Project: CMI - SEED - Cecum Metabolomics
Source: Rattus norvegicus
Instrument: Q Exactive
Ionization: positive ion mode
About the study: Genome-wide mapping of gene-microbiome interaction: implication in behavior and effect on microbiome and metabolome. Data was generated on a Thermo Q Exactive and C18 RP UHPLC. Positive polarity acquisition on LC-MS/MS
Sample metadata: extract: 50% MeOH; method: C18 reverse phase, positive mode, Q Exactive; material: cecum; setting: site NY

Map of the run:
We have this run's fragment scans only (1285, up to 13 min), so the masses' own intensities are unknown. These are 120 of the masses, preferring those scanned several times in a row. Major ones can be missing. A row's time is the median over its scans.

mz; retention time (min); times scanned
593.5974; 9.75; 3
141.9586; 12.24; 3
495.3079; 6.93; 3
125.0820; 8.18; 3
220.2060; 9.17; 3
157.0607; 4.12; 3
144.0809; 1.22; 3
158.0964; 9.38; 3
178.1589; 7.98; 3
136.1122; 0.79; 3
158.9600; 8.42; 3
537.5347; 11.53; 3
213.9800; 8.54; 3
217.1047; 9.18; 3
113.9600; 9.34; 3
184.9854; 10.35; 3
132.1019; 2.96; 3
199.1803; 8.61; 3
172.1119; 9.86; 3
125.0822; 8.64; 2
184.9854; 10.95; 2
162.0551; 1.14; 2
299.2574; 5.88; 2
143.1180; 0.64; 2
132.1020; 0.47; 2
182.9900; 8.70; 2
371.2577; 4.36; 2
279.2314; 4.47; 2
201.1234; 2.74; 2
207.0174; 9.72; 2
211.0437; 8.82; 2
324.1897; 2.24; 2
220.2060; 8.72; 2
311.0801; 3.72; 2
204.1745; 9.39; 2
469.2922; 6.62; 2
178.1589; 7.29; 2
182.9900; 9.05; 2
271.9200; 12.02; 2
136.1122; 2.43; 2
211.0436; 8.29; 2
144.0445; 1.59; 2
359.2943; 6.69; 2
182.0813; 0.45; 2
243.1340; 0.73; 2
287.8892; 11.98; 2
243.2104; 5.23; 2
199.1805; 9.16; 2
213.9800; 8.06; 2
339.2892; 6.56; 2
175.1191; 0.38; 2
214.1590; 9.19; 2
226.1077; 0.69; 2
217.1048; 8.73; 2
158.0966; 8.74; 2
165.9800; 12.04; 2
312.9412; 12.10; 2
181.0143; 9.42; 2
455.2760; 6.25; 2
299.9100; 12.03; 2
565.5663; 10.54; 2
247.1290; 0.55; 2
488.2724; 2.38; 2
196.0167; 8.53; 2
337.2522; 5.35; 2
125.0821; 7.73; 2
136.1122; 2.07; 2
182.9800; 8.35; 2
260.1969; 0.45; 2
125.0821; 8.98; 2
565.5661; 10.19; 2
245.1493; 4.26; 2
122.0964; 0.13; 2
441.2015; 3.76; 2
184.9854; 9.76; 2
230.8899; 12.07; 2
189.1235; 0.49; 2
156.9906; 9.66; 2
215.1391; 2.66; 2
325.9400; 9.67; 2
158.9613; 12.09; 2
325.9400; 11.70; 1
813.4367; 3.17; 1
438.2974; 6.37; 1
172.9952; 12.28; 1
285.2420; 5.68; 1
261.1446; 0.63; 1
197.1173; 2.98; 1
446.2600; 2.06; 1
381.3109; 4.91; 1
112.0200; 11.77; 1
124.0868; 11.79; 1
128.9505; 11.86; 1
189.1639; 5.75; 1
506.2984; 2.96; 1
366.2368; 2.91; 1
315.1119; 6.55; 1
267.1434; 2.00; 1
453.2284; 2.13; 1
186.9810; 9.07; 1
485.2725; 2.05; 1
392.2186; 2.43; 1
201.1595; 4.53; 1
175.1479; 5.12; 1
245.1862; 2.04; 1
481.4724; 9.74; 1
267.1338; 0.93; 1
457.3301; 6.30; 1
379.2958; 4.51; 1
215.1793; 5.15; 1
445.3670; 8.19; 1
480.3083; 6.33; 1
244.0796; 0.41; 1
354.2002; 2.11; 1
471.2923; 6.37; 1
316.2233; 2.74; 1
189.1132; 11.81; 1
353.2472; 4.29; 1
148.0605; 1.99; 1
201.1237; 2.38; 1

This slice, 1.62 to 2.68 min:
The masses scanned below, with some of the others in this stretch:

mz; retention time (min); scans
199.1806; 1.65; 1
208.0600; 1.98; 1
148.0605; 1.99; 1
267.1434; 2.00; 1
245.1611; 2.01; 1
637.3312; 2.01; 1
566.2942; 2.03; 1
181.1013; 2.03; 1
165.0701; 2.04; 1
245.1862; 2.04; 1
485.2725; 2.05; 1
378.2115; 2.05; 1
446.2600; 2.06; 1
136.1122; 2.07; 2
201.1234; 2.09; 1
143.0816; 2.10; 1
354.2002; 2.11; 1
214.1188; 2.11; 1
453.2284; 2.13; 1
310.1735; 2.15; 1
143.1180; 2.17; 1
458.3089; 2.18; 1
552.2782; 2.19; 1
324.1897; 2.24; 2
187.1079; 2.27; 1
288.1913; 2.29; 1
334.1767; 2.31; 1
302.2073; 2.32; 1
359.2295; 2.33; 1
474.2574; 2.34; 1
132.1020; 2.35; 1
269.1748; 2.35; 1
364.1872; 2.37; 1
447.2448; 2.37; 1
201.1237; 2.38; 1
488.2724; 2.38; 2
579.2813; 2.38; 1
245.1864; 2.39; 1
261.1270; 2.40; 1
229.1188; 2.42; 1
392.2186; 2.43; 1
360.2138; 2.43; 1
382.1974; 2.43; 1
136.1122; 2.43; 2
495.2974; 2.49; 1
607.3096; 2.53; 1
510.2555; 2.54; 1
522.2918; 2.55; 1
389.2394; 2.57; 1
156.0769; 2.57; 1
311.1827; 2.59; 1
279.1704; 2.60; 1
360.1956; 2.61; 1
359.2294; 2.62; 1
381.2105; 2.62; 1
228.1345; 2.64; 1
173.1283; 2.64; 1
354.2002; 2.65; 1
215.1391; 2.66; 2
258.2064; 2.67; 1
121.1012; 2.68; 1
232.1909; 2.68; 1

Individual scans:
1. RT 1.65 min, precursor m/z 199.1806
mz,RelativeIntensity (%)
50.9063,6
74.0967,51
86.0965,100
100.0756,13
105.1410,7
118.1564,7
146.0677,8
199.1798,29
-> Composition C11H23N2O+; not identified further. A better scan would help confirm this. Estimated probability 0.95.
Peak assignments: 74.0967: C4H12N+; 86.0965: C5H12N+; 100.0756: C5H10NO+ (loss of C6H13N); 199.1798: C11H23N2O+ precursor

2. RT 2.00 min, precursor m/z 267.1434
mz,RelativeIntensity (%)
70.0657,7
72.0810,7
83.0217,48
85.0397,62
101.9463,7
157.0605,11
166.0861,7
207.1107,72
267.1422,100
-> Small ions: 157.0605 C6H9N2O3+, 85.0397 C3H5N2O+, 72.0810 C4H10N+, 70.0657 C4H8N+.

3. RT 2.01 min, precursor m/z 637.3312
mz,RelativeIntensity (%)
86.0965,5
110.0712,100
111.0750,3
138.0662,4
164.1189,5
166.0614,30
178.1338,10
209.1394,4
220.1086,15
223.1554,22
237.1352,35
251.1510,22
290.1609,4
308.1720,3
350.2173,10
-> Small ions: 110.0712 C5H8N3+, 86.0965 C5H12N+.

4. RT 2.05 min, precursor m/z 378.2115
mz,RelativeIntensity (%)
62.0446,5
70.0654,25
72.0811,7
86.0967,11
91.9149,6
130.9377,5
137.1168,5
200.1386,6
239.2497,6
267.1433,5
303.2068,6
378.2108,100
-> Small ions: 86.0967 C5H12N+, 72.0811 C4H10N+, 70.0654 C4H8N+.

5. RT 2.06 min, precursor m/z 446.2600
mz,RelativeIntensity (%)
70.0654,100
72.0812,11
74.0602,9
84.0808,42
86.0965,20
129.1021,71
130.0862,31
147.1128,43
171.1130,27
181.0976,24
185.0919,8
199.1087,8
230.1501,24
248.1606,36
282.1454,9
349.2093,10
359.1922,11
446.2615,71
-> Likely formula C19H35N5O7 ([M+H]+, ion C19H36N5O7+). Estimated probability 1.00. Class: Polypeptides.
Peak assignments: 70.0654: C4H8N+; 72.0812: C4H10N+; 74.0602: C3H8NO+; 84.0808: C5H10N+; 86.0965: C5H12N+; 129.1021: C6H13N2O+; 130.0862: C6H12NO2+; 147.1128: C6H15N2O2+; 171.1130: C8H15N2O2+; 181.0976: C9H13N2O2+; 185.0919: C8H13N2O3+; 230.1501: C10H20N3O3+; 248.1606: C10H22N3O4+; 282.1454: C13H20N3O4+; 359.1922: C15H27N4O6+ (loss of C4H9NO); 446.2615: C19H36N5O7+ precursor
Ranked candidates for C19H35N5O7 [M+H]+: CC(O)C(NC(=O)C1CCCN1)C(=O)NC(C(=O)NC(CCCCN)C(=O)O)C(C)O (in silico): 0.22; not listed: 0.78

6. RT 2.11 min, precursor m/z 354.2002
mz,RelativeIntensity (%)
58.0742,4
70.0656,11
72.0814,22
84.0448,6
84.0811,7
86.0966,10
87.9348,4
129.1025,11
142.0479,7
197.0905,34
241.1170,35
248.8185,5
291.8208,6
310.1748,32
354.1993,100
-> Likely formula C15H29N3O5 ([M+Na]+, ion C15H29N3NaO5+). Estimated probability 0.93.
Peak assignments: 70.0656: C4H8N+; 72.0814: C4H10N+; 84.0448: C4H6NO+; 84.0811: C5H10N+; 86.0966: C5H12N+; 129.1025: C6H13N2O+; 142.0479: C4H9NNaO3+; 197.0905: C7H14N2NaO3+; 241.1170: C9H18N2NaO4+; 354.1993: C15H29N3NaO5+ precursor
Ranked candidates for C15H29N3O5 [M+Na]+: Thr-Val-Leu, CC(C)CC(NC(=O)C(NC(=O)C(N)C(C)O)C(C)C)C(=O)O: 0.08; Thr-Val-Ile, CCC(C)C(NC(=O)C(NC(=O)C(N)C(C)O)C(C)C)C(=O)O: 0.04; not listed: 0.88

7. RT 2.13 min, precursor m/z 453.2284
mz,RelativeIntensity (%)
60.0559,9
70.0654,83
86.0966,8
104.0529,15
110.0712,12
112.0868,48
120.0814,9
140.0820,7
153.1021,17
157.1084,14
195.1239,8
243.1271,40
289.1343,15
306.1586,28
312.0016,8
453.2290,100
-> Tentatively Arg-Met-Phe, CSCCC(NC(=O)C(N)CCCN=C(N)N)C(=O)NC(Cc1ccccc1)C(=O)O or a related isomer (C20H32N6O4S, [M+H]+). Estimated probability 0.53. Class: Polypeptides.
Peak assignments: 70.0654: C4H8N+; 86.0966: C5H12N+; 104.0529: C4H10NS+; 110.0712: C5H8N3+; 112.0868: C5H10N3+; 120.0814: C8H10N+; 140.0820: C6H10N3O+; 153.1021: C8H13N2O+; 157.1084: C6H13N4O+; 195.1239: C9H15N4O+; 243.1271: C10H19N4OS+; 453.2290: C20H33N6O4S+ precursor

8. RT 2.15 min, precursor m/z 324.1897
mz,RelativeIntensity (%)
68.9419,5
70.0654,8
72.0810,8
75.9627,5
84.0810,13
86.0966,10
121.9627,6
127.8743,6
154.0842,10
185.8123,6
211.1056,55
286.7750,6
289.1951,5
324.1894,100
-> Likely formula C14H27N3O4 ([M+Na]+, ion C14H27N3NaO4+). Estimated probability 0.92.
Peak assignments: 70.0654: C4H8N+; 72.0810: C4H10N+; 84.0810: C5H10N+; 86.0966: C5H12N+; 154.0842: C6H13NNaO2+; 211.1056: C8H16N2NaO3+; 324.1894: C14H27N3NaO4+ precursor

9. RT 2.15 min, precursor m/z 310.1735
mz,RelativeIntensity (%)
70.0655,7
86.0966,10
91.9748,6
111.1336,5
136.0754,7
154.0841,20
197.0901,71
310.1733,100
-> Likely formula C13H25N3O4 ([M+Na]+, ion C13H25N3NaO4+). Estimated probability 0.97.
Peak assignments: 70.0655: C4H8N+; 86.0966: C5H12N+; 136.0754: C8H10NO+; 154.0841: C6H13NNaO2+; 197.0901: C7H14N2NaO3+; 310.1733: C13H25N3NaO4+ precursor

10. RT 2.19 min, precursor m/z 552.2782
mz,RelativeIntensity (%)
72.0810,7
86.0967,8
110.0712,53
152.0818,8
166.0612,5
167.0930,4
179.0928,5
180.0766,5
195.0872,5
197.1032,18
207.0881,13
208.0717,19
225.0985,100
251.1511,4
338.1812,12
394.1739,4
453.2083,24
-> Ion formula probably C24H38N7O8+. Estimated probability 0.81. Class: Polypeptides.
Peak assignments: 72.0810: C4H10N+; 86.0967: C5H12N+; 110.0712: C5H8N3+; 152.0818: C7H10N3O+; 166.0612: C7H8N3O2+; 167.0930: C7H11N4O+; 179.0928: C8H11N4O+; 180.0766: C8H10N3O2+; 197.1032: C8H13N4O2+; 207.0881: C9H11N4O2+; 208.0717: C9H10N3O3+; 225.0985: C9H13N4O3+; 251.1511: C12H19N4O2+; 453.2083: C19H29N6O7+ (loss of C5H9NO)

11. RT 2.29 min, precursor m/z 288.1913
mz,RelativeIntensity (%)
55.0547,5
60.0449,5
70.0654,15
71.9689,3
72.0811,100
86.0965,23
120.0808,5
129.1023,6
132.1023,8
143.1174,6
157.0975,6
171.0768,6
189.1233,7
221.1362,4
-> Likely formula C13H25N3O4 ([M+H]+, ion C13H26N3O4+). Estimated probability 0.98. Class: Polypeptides.
Peak assignments: 55.0547: C4H7+; 60.0449: C2H6NO+; 70.0654: C4H8N+; 72.0811: C4H10N+; 86.0965: C5H12N+; 120.0808: C8H10N+; 129.1023: C6H13N2O+; 132.1023: C6H14NO2+; 143.1174: C7H15N2O+; 157.0975: C7H13N2O2+; 171.0768: C7H11N2O3+; 189.1233: C8H17N2O3+ (loss of C5H9NO)
Ranked candidates for C13H25N3O4 [M+H]+: Val-Gly-Ile, CCC(C)C(NC(=O)CNC(=O)C(N)C(C)C)C(=O)O: 0.36; Val-Gly-Leu, CC(C)CC(NC(=O)CNC(=O)C(N)C(C)C)C(=O)O: 0.09; not listed: 0.55

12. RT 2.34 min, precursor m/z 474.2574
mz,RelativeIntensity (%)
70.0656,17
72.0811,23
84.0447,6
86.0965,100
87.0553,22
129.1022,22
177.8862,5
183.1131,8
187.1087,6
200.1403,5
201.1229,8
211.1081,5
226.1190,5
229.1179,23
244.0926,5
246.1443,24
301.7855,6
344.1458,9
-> Likely formula C20H35N5O8 ([M+H]+, ion C20H36N5O8+). Estimated probability 0.95.
Peak assignments: 70.0656: C4H8N+; 72.0811: C4H10N+; 84.0447: C4H6NO+; 86.0965: C5H12N+; 87.0553: C3H7N2O+; 129.1022: C6H13N2O+; 183.1131: C9H15N2O2+; 187.1087: C8H15N2O3+; 201.1229: C9H17N2O3+; 211.1081: C10H15N2O3+; 226.1190: C10H16N3O3+; 229.1179: C10H17N2O4+; 244.0926: C9H14N3O5+; 246.1443: C10H20N3O4+; 344.1458: C14H22N3O7+

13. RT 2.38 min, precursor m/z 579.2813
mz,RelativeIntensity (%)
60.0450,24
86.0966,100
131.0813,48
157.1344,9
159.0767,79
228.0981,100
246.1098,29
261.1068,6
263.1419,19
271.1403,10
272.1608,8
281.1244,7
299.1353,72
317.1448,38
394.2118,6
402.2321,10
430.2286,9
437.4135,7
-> Likely formula C23H42N6O9S ([M+H]+, ion C23H43N6O9S+). Estimated probability 0.72. Class: Polypeptides.
Peak assignments: 60.0450: C2H6NO+; 86.0966: C5H12N+; 131.0813: C5H11N2O2+; 157.1344: C8H17N2O+; 159.0767: C6H11N2O3+; 228.0981: C9H14N3O4+; 271.1403: C11H19N4O4+; 272.1608: C12H22N3O4+; 299.1353: C12H19N4O5+; 317.1448: C12H21N4O6+; 394.2118: C15H32N5O5S+

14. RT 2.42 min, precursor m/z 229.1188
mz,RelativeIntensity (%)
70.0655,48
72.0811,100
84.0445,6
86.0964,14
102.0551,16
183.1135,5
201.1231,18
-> Ion formula probably C10H17N2O4+. Estimated probability 0.85. Class: Carboxylic acids and derivatives.
Peak assignments: 70.0655: C4H8N+; 72.0811: C4H10N+; 84.0445: C4H6NO+; 86.0964: C5H12N+; 102.0551: C4H8NO2+; 183.1135: C9H15N2O2+ (loss of CH2O2); 201.1231: C9H17N2O3+ (loss of CO)

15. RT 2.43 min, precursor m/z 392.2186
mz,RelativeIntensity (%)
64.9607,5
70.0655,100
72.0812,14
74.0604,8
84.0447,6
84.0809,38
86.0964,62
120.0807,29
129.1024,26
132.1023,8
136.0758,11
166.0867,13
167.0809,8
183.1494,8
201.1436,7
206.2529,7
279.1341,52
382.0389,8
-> Likely formula C20H29N3O5 ([M+H]+, ion C20H30N3O5+). Estimated probability 0.80.
Peak assignments: 70.0655: C4H8N+; 72.0812: C4H10N+; 74.0604: C3H8NO+; 84.0447: C4H6NO+; 84.0809: C5H10N+; 86.0964: C5H12N+; 120.0807: C8H10N+; 129.1024: C6H13N2O+; 132.1023: C6H14NO2+; 136.0758: C8H10NO+; 166.0867: C9H12NO2+; 167.0809: C8H11N2O2+; 183.1494: C10H19N2O+; 279.1341: C14H19N2O4+

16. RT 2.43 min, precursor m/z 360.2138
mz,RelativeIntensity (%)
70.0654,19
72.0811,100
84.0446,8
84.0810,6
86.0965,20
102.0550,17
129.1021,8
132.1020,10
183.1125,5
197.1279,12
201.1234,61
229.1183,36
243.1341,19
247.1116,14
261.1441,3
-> Likely formula C16H29N3O6 ([M+H]+, ion C16H30N3O6+). Estimated probability 0.97.
Peak assignments: 70.0654: C4H8N+; 72.0811: C4H10N+; 84.0446: C4H6NO+; 84.0810: C5H10N+; 86.0965: C5H12N+; 102.0550: C4H8NO2+; 129.1021: C6H13N2O+; 132.1020: C6H14NO2+; 183.1125: C9H15N2O2+; 197.1279: C10H17N2O2+; 201.1234: C9H17N2O3+; 229.1183: C10H17N2O4+; 243.1341: C11H19N2O4+
Ranked candidates for C16H29N3O6 [M+H]+: Val-Glu-Ile, CCC(C)C(NC(=O)C(CCC(=O)O)NC(=O)C(N)C(C)C)C(=O)O: 0.07; Glu-Val-Ile, CCC(C)C(NC(=O)C(NC(=O)C(N)CCC(=O)O)C(C)C)C(=O)O: 0.03; not listed: 0.90

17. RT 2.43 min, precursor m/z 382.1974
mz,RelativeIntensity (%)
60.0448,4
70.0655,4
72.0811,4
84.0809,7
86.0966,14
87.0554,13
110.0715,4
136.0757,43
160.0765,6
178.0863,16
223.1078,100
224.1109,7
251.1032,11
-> Tentatively Ser-Tyr-Ile, CCC(C)C(NC(=O)C(Cc1ccc(O)cc1)NC(=O)C(N)CO)C(=O)O or a related isomer (C18H27N3O6, [M+H]+). Estimated probability 0.52. Class: Polypeptides.
Peak assignments: 70.0655: C4H8N+; 84.0809: C5H10N+; 86.0966: C5H12N+; 87.0554: C3H7N2O+; 136.0757: C8H10NO+; 160.0765: C10H10NO+; 178.0863: C10H12NO2+; 223.1078: C11H15N2O3+; 251.1032: C12H15N2O4+
Ranked candidates for C18H27N3O6 [M+H]+: Ser-Tyr-Ile, CCC(C)C(NC(=O)C(Cc1ccc(O)cc1)NC(=O)C(N)CO)C(=O)O: 0.18; Ser-Tyr-Leu, CC(C)CC(NC(=O)C(Cc1ccc(O)cc1)NC(=O)C(N)CO)C(=O)O: 0.13; not listed: 0.69

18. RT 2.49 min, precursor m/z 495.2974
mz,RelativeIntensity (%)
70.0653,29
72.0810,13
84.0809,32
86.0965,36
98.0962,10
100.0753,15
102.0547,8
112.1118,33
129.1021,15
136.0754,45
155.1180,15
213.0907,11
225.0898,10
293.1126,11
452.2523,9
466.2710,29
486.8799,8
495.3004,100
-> Small ions: 155.1180 C8H15N2O+, 129.1021 C6H13N2O+, 112.1118 C7H14N+, 102.0547 C4H8NO2+, 98.0962 C6H12N+, 86.0965 C5H12N+, 84.0809 C5H10N+, 72.0810 C4H10N+, 70.0653 C4H8N+.

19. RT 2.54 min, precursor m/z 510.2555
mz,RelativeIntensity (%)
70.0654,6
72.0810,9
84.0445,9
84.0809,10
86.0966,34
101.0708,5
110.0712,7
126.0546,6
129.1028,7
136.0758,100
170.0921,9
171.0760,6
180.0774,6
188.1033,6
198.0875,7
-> Ion formula probably C21H37N5NaO8+. This ion alone may not settle the call. Estimated probability 0.57.
Peak assignments: 70.0654: C4H8N+; 72.0810: C4H10N+; 84.0445: C4H6NO+; 84.0809: C5H10N+; 86.0966: C5H12N+; 101.0708: C4H9N2O+; 110.0712: C5H8N3+; 126.0546: C6H8NO2+; 129.1028: C6H13N2O+; 136.0758: C8H10NO+; 170.0921: C7H12N3O2+; 171.0760: C7H11N2O3+; 188.1033: C7H14N3O3+; 198.0875: C8H12N3O3+

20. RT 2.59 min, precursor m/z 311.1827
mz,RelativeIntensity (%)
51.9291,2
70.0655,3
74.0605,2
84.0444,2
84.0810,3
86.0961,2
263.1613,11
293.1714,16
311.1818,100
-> Precursor loses H2O to 293.1714. Small ions: 86.0961 C5H12N+, 84.0810 C5H10N+, 84.0444 C4H6NO+, 74.0605 C3H8NO+, 70.0655 C4H8N+.

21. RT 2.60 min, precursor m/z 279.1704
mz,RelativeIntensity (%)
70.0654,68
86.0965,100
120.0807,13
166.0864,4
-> Tentatively H-Leu-Phe-OH, CC(C)CC(N)C(=O)NC(Cc1ccccc1)C(=O)O or a related isomer (C15H22N2O3, [M+H]+). Estimated probability 0.70. Class: Carboxylic acids and derivatives.
Peak assignments: 70.0654: C4H8N+; 86.0965: C5H12N+; 120.0807: C8H10N+; 166.0864: C9H12NO2+
Ranked candidates for C15H22N2O3 [M+H]+: H-Leu-Phe-OH, CC(C)CC(N)C(=O)NC(Cc1ccccc1)C(=O)O: 0.49; H-Ile-Phe, CCC(C)C(N)C(=O)NC(Cc1ccccc1)C(=O)O: 0.06; not listed: 0.45

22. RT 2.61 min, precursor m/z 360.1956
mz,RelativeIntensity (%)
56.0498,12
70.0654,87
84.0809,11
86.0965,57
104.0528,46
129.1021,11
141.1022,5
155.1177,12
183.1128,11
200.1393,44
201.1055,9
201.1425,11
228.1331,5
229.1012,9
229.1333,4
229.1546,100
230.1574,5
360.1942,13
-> Likely formula C16H29N3O4S ([M+H]+, ion C16H30N3O4S+). Estimated probability 0.85.
Peak assignments: 56.0498: C3H6N+; 70.0654: C4H8N+; 84.0809: C5H10N+; 86.0965: C5H12N+; 104.0528: C4H10NS+; 129.1021: C6H13N2O+; 141.1022: C7H13N2O+; 155.1177: C8H15N2O+; 183.1128: C9H15N2O2+; 200.1393: C9H18N3O2+; 201.1055: C9H17N2OS+; 229.1012: C10H17N2O2S+; 229.1333: C14H17N2O+; 229.1546: C11H21N2O3+; 360.1942: C16H30N3O4S+ precursor
Ranked candidates for C16H29N3O4S [M+H]+: Met-Pro-Leu, CSCCC(N)C(=O)N1CCCC1C(=O)NC(CC(C)C)C(=O)O: 0.20; Met-Pro-Ile, CCC(C)C(NC(=O)C1CCCN1C(=O)C(N)CCSC)C(=O)O: 0.17; not listed: 0.63

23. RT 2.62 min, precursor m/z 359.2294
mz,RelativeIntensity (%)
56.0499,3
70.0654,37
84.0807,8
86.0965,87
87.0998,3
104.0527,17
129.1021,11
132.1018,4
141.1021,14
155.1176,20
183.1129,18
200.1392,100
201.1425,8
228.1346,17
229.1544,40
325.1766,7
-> Tentatively Asn-Ile-Leu, CCC(C)C(NC(=O)C(N)CC(N)=O)C(=O)NC(CC(C)C)C(=O)O or a related isomer (C16H30N4O5, [M+H]+). Estimated probability 0.51. Class: Polypeptides.
Peak assignments: 70.0654: C4H8N+; 84.0807: C5H10N+; 86.0965: C5H12N+; 129.1021: C6H13N2O+; 141.1021: C7H13N2O+; 155.1176: C8H15N2O+; 183.1129: C9H15N2O2+; 200.1392: C9H18N3O2+; 228.1346: C10H18N3O3+; 229.1544: C11H21N2O3+

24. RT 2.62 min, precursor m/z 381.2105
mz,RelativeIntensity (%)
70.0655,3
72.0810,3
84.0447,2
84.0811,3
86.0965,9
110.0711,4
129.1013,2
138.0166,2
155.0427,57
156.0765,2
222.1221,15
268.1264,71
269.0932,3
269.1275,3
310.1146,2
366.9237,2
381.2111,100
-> Elutes with scan 23, and together they fit one molecule, C16H30N4O5, as [M+H]+ there and [M+Na]+ here. The ion is then C16H30N4NaO5+.
Peak assignments: 70.0655: C4H8N+; 72.0810: C4H10N+; 84.0811: C5H10N+; 86.0965: C5H12N+; 110.0711: C5H8N3+; 155.0427: C4H8N2NaO3+; 222.1221: C9H17N3NaO2+; 268.1264: C10H19N3NaO4+; 381.2111: C16H30N4NaO5+ precursor

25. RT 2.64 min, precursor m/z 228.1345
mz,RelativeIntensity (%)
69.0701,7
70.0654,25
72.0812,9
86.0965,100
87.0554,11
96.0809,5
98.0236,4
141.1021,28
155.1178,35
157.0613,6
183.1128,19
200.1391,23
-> Ion formula probably C10H18N3O3+. This ion alone may not settle the call. Estimated probability 0.88.
Peak assignments: 69.0701: C5H9+; 70.0654: C4H8N+; 72.0812: C4H10N+; 86.0965: C5H12N+; 87.0554: C3H7N2O+; 96.0809: C6H10N+; 98.0236: C4H4NO2+; 141.1021: C7H13N2O+ (loss of C3H5NO2); 155.1178: C8H15N2O+ (loss of C2H3NO2); 157.0613: C6H9N2O3+ (loss of C4H9N); 183.1128: C9H15N2O2+ (loss of CH3NO); 200.1391: C9H18N3O2+ (loss of CO)

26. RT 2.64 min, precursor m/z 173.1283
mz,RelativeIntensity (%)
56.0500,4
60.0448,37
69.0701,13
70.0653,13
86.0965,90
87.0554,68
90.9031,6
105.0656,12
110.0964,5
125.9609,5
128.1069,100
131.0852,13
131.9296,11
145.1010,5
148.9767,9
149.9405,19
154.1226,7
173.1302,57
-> Precursor loses CH3NO to 128.1069, C5H8 to 105.0656. Tentative formulas, best first: C8H17N2O2+ 0.53. The first would be C8H16N2O2 as [M+H]+. Under C8H17N2O2+: assigned ions: 128.1069 C7H14NO+, 110.0964 C7H12N+, 105.0656 C3H9N2O2+, 87.0554 C3H7N2O+, 86.0965 C5H12N+, 70.0653 C4H8N+, 69.0701 C5H9+, 60.0448 C2H6NO+, 56.0500 C3H6N+.

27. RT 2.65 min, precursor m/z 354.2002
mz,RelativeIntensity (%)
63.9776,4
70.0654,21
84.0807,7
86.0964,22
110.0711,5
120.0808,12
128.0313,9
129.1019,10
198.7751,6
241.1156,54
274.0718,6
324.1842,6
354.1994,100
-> Likely formula C15H29N3O5 ([M+Na]+, ion C15H29N3NaO5+). Estimated probability 0.90.
Peak assignments: 70.0654: C4H8N+; 84.0807: C5H10N+; 86.0964: C5H12N+; 110.0711: C5H8N3+; 120.0808: C8H10N+; 128.0313: C3H7NNaO3+; 129.1019: C6H13N2O+; 241.1156: C9H18N2NaO4+; 354.1994: C15H29N3NaO5+ precursor

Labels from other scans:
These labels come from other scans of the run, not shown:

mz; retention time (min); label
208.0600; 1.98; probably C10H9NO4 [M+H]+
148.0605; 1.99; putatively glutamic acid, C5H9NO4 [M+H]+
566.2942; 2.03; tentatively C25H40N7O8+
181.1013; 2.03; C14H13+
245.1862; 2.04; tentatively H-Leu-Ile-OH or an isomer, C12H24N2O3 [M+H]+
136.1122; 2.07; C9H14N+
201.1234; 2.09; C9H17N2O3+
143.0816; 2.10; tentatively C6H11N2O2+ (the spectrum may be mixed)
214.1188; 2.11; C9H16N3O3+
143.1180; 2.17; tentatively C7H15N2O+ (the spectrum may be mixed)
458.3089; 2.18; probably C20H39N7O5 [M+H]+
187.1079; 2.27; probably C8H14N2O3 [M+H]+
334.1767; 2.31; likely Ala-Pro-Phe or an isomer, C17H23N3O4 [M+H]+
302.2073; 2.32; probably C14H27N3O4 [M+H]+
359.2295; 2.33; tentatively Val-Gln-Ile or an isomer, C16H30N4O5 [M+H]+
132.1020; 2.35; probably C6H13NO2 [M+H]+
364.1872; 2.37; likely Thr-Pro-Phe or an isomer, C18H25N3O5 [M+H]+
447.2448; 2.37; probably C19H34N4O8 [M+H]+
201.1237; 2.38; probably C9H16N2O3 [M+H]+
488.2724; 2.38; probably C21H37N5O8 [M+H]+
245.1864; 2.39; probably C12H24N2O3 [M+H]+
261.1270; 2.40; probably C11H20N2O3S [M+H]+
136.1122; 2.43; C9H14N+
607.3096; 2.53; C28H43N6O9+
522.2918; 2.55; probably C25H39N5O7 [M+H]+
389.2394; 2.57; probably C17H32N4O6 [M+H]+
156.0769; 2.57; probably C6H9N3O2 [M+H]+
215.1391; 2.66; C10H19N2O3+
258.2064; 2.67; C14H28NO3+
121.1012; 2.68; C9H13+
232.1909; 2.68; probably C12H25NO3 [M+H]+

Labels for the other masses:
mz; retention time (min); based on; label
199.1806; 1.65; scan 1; probably C11H23N2O+
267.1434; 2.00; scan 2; unknown
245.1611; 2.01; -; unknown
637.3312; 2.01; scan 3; unknown
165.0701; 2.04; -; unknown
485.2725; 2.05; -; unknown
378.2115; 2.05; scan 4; unknown
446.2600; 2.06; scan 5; probably C19H35N5O7 [M+H]+
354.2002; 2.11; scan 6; probably C15H29N3O5 [M+Na]+
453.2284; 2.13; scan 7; tentatively Arg-Met-Phe or an isomer, C20H32N6O4S [M+H]+
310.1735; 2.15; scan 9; probably C13H25N3O4 [M+Na]+
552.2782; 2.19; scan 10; tentatively C24H38N7O8+
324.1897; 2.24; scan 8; probably C14H27N3O4 [M+Na]+
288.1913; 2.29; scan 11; probably C13H25N3O4 [M+H]+
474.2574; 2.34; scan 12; probably C20H35N5O8 [M+H]+
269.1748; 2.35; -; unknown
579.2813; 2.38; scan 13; probably C23H42N6O9S [M+H]+
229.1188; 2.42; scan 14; tentatively C10H17N2O4+
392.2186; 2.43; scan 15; probably C20H29N3O5 [M+H]+
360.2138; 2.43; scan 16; probably C16H29N3O6 [M+H]+
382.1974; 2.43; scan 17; tentatively Ser-Tyr-Ile or an isomer, C18H27N3O6 [M+H]+
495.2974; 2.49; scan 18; unknown
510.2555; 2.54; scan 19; tentatively C21H37N5NaO8+
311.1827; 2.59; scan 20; unknown
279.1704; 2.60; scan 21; tentatively H-Leu-Phe-OH or an isomer, C15H22N2O3 [M+H]+
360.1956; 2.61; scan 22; probably C16H29N3O4S [M+H]+
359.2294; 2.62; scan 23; tentatively Asn-Ile-Leu or an isomer, C16H30N4O5 [M+H]+
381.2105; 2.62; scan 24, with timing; probably [M+Na]+ of the molecule that gives 359.2294 (tentatively Asn-Ile-Leu or an isomer)
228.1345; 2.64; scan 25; tentatively C10H18N3O3+
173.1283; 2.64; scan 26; unknown
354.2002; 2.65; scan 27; probably C15H29N3O5 [M+Na]+

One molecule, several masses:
- At 2.62 min, 2 masses probably come from one molecule, tentatively Asn-Ile-Leu or an isomer (C16H30N4O5): 359.2294 [M+H]+ and 381.2105 [M+Na]+.